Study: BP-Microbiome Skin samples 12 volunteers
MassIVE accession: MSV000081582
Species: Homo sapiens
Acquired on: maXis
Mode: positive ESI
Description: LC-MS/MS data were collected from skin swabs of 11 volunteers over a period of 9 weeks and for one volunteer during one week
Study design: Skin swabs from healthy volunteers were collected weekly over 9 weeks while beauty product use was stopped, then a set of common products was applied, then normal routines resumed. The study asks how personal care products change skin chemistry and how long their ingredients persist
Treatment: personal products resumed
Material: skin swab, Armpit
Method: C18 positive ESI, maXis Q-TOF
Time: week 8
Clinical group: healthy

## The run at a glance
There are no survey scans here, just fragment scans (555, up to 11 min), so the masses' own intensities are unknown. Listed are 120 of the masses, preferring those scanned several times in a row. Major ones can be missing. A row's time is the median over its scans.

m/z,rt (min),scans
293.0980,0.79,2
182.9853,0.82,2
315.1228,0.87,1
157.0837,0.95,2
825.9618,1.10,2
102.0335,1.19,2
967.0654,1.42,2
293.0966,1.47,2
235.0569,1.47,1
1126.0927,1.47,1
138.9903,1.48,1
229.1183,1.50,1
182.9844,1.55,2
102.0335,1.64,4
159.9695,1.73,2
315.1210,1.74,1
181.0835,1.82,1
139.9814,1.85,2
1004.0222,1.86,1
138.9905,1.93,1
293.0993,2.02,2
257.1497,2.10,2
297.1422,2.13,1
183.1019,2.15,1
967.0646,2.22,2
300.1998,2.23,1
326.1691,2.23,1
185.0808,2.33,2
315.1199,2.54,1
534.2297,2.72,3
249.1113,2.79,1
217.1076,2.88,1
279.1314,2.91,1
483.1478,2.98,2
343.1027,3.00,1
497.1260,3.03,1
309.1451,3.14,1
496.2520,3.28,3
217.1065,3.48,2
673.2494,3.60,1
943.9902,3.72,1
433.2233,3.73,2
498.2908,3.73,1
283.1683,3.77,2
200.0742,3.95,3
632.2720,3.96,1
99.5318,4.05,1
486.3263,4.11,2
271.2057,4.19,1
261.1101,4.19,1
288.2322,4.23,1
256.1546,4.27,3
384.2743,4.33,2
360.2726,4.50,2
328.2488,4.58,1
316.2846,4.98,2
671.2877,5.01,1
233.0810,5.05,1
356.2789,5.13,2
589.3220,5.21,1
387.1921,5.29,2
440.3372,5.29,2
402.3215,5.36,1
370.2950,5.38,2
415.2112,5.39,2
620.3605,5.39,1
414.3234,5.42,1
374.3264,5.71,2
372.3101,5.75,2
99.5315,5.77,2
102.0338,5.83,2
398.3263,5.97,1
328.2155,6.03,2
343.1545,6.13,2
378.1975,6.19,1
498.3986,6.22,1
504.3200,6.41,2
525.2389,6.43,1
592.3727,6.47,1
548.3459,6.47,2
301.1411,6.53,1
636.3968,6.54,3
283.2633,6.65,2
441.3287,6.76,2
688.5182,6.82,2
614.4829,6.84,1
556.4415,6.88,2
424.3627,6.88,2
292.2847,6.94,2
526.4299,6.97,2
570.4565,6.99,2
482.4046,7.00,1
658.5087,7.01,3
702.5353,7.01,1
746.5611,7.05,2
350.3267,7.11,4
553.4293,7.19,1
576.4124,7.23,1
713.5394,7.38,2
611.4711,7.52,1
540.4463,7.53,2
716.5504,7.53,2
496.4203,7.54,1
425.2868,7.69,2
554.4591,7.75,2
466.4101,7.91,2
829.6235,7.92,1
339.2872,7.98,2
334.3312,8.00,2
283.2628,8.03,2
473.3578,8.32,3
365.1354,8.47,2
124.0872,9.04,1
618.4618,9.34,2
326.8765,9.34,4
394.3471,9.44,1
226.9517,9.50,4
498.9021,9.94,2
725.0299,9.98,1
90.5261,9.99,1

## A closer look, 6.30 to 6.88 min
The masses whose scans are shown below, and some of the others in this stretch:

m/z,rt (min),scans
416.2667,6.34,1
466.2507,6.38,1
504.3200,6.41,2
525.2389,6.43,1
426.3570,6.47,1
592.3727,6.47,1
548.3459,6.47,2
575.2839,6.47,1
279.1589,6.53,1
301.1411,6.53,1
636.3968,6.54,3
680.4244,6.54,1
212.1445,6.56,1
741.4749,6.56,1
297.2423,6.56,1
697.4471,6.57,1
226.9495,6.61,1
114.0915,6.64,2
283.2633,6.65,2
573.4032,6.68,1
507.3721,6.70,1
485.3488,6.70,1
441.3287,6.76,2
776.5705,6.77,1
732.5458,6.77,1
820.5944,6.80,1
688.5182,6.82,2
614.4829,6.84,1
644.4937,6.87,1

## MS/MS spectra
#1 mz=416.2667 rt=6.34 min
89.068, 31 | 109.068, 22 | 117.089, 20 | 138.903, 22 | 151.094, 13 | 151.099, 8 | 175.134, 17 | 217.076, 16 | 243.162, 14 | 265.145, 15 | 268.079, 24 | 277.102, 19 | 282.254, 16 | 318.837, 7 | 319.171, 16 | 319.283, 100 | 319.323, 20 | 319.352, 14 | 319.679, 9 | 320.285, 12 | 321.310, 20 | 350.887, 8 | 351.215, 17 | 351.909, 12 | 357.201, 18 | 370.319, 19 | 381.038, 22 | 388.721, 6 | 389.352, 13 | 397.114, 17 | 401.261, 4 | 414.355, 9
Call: The ion is C18H42NO7S+. This scan alone may not settle the call. Some main peaks are unassigned, so the spectrum may be mixed.

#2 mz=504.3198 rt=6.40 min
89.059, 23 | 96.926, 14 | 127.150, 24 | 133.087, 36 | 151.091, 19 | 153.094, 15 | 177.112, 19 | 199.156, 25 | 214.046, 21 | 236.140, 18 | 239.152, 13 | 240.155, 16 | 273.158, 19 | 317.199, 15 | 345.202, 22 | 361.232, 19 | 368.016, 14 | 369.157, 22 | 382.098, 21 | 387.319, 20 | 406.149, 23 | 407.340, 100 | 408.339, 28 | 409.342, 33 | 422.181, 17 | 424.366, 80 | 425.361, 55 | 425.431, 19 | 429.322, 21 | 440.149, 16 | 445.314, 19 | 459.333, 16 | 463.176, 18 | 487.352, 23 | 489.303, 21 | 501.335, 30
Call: Best ion formula, uncertain: C22H50NO9S+. This scan alone may not settle the call.

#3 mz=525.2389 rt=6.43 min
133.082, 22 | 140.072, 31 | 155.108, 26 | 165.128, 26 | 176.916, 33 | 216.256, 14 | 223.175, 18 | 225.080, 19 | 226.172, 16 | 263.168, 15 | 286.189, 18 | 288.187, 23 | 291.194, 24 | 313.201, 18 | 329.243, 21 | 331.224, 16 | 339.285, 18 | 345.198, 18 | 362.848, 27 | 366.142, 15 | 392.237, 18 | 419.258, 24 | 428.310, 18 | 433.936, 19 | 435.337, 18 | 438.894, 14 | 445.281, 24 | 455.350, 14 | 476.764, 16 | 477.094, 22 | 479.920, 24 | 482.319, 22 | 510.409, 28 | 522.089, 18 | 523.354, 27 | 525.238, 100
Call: Precursor loses SO3 to 445.281. Small ions: 165.128 C11H17O+, 140.072 C7H10NO2+. Formula: undetermined. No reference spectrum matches.

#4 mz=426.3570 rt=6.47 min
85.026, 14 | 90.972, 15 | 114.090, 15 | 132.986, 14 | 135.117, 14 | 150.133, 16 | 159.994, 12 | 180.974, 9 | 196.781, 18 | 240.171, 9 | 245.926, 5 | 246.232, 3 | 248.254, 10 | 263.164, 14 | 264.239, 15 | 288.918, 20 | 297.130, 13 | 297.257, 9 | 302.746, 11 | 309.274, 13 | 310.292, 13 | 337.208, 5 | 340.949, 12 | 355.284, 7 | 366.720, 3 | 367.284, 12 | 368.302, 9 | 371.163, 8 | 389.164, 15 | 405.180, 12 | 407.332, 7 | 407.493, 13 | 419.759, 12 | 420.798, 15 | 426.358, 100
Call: Best ion formula, uncertain: C25H48NO4+. This scan alone may not settle the call. Some main peaks are unassigned, so the spectrum may be mixed.

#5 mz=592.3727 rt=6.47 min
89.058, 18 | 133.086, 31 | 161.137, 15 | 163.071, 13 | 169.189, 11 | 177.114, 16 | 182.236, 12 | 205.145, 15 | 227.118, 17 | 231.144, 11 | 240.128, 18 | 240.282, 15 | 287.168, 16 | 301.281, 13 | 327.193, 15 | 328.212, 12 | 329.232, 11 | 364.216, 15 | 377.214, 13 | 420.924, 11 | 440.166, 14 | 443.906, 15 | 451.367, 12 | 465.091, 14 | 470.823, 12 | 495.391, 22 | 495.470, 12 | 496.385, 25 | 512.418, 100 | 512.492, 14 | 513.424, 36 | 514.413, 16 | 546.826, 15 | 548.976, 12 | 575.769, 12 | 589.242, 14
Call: Best ion formula, uncertain: C26H58NO11S+. This scan alone may not settle the call.

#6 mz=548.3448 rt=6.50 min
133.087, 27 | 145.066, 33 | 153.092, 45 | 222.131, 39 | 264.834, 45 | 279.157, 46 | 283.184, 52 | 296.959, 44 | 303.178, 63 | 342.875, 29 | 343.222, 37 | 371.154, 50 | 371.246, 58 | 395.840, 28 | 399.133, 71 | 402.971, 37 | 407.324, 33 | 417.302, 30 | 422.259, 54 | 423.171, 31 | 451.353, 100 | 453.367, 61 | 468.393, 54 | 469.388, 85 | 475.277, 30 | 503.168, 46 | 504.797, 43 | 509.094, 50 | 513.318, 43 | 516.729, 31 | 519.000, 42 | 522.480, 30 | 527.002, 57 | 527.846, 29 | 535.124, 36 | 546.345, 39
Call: Best ion formula, uncertain: C24H54NO10S+. This scan alone may not settle the call. Some main peaks are unassigned, so the spectrum may be mixed.

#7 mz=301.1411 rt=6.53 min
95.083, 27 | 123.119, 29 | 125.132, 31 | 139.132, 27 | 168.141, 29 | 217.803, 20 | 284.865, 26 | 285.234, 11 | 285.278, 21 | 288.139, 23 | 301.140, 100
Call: Best ion formula, uncertain: C16H22NaO4+. This scan alone may not settle the call. Some main peaks are unassigned, so the spectrum may be mixed.

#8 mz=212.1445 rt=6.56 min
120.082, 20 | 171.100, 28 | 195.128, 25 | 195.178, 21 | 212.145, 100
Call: Best ion formula, uncertain: C15H18N+. This scan alone may not settle the call.

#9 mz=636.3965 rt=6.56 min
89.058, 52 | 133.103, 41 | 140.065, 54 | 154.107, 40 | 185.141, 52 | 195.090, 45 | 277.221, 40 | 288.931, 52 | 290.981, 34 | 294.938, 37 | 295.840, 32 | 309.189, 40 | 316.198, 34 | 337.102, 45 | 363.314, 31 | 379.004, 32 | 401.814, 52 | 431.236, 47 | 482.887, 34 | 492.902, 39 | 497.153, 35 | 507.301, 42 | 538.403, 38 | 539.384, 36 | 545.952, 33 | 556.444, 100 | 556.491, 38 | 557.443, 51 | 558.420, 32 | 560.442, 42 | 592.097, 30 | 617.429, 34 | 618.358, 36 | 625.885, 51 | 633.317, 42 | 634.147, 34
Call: Best ion formula, uncertain: C28H62NO12S+. This scan alone may not settle the call.

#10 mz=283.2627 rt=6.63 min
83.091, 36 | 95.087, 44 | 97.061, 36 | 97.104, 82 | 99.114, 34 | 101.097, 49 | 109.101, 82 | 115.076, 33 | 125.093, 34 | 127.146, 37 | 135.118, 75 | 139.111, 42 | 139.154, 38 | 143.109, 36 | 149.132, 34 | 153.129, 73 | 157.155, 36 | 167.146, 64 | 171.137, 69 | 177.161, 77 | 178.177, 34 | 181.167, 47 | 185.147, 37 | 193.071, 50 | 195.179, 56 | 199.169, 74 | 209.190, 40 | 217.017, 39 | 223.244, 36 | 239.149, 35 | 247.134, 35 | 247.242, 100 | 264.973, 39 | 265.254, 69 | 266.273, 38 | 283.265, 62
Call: The ion is C18H35O2+. Some main peaks are unassigned, so the spectrum may be mixed.

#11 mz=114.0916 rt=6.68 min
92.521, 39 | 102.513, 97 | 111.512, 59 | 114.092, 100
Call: The ion is C6H12NO+. This scan alone may not settle the call.

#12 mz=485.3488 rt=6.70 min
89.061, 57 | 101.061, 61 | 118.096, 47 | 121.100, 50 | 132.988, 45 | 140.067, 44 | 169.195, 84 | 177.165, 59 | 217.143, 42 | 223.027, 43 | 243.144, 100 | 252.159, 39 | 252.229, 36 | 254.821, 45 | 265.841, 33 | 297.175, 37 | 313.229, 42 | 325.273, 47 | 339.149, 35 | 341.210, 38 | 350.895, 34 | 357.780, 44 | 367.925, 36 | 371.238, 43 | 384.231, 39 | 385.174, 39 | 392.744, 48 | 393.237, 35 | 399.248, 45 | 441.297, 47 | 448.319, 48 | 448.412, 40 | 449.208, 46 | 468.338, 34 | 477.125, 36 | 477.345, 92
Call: Best ion formula, uncertain: C27H49O7+. Another ion of the same compound would help confirm this. Some main peaks are unassigned, so the spectrum may be mixed.

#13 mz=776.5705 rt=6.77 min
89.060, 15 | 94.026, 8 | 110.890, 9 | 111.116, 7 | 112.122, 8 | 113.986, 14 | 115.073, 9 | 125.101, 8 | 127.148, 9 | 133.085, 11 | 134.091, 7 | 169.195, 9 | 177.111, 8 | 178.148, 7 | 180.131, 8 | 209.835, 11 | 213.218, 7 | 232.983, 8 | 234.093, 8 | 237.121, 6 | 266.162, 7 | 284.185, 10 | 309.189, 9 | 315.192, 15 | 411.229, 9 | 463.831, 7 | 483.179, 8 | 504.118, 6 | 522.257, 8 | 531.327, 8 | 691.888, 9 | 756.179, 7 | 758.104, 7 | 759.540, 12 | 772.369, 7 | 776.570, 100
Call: Best ion formula, uncertain: C38H82NO14+. This scan alone may not settle the call.

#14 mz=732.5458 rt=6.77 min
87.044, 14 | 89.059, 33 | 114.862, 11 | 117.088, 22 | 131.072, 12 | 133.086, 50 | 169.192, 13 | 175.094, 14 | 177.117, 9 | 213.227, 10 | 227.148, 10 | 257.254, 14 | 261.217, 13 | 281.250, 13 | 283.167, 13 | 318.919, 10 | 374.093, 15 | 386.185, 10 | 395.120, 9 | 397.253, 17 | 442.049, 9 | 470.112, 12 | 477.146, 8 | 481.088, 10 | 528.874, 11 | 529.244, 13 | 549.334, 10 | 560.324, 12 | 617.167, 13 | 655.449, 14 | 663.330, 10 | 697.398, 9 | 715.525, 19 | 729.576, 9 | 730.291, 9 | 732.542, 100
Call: Ion C36H78NO13+, likely [M+NH4]+ of C36H74O13; structure open.

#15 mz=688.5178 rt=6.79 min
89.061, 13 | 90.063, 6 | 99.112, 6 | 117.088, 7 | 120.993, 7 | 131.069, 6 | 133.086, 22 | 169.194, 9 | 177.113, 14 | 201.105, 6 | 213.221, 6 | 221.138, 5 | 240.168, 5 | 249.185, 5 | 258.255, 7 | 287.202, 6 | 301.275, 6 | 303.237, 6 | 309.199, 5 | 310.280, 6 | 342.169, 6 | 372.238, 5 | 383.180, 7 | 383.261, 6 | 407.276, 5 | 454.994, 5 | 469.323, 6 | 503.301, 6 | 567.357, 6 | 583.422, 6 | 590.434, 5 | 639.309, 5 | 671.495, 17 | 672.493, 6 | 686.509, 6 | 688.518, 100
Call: Best ion formula, uncertain: C34H74NO12+.
Fragment ions: 688.518 C34H74NO12+ (precursor); 672.493 C33H70NO12+; 671.495 C34H71O12+; 503.301 C22H47O12+; 383.261 C18H39O8+; 372.238 C19H34NO6+; 301.275 C18H37O3+; 287.202 C19H27O2+; 249.185 C16H25O2+; 221.138 C10H21O5+; 213.221 C14H29O+; 177.113 C8H17O4+; 169.194 C12H25+; 133.086 C6H13O3+; 131.069 C6H11O3+; 89.061 C4H9O2+

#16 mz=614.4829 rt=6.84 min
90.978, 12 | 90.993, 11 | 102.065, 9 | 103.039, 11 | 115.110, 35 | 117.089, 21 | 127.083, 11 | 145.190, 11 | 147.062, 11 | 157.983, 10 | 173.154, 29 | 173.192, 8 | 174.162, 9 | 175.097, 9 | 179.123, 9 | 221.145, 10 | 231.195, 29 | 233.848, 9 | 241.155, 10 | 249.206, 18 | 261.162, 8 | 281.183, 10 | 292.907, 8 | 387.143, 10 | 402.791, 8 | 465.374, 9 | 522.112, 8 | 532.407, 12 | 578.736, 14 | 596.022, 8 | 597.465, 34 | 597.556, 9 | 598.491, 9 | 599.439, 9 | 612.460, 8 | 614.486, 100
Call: The ion is C31H68NO10+. This scan alone may not settle the call.

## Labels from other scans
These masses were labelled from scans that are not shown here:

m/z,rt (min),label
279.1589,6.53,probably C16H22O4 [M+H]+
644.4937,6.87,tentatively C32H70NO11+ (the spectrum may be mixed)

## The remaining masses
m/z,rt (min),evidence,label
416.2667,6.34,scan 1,probably C18H42NO7S+ (the spectrum may be mixed)
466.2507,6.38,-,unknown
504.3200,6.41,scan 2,"tentatively C22H50NO9S+, in a PEG-type series, so probably a contaminant"
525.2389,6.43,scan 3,unknown
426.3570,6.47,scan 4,tentatively C25H48NO4+ (the spectrum may be mixed)
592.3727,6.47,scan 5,"tentatively C26H58NO11S+, in a PEG-type series, so probably a contaminant"
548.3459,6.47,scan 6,"tentatively C24H54NO10S+ (the spectrum may be mixed), in a PEG-type series, so probably a contaminant"
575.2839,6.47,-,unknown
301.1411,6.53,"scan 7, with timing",probably [M+Na]+ of the molecule that gives 279.1589 (C16H22O4)
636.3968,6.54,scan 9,"tentatively C28H62NO12S+, in a PEG-type series, so probably a contaminant"
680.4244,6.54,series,"likely an ethoxylated polymer, in a series 44.026 Da apart in neutral mass"
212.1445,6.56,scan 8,tentatively C15H18N+
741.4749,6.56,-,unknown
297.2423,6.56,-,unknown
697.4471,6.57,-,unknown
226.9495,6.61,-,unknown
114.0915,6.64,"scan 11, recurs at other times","probably C6H12NO+ (perhaps background, or a peak's tail)"
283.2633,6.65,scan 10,probably C18H35O2+ (the spectrum may be mixed)
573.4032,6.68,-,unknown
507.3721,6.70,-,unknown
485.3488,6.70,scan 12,tentatively C27H49O7+ (the spectrum may be mixed)
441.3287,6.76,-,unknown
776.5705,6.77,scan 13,tentatively C38H82NO14+
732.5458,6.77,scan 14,probably C36H74O13 [M+NH4]+
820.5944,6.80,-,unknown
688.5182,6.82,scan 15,tentatively C34H74NO12+
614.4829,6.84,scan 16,"probably C31H68NO10+, in a PEG-type series, so probably a contaminant"

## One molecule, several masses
- At 6.53 min, 2 masses probably come from one molecule, C16H22O4: 279.1589 [M+H]+ and 301.1411 [M+Na]+.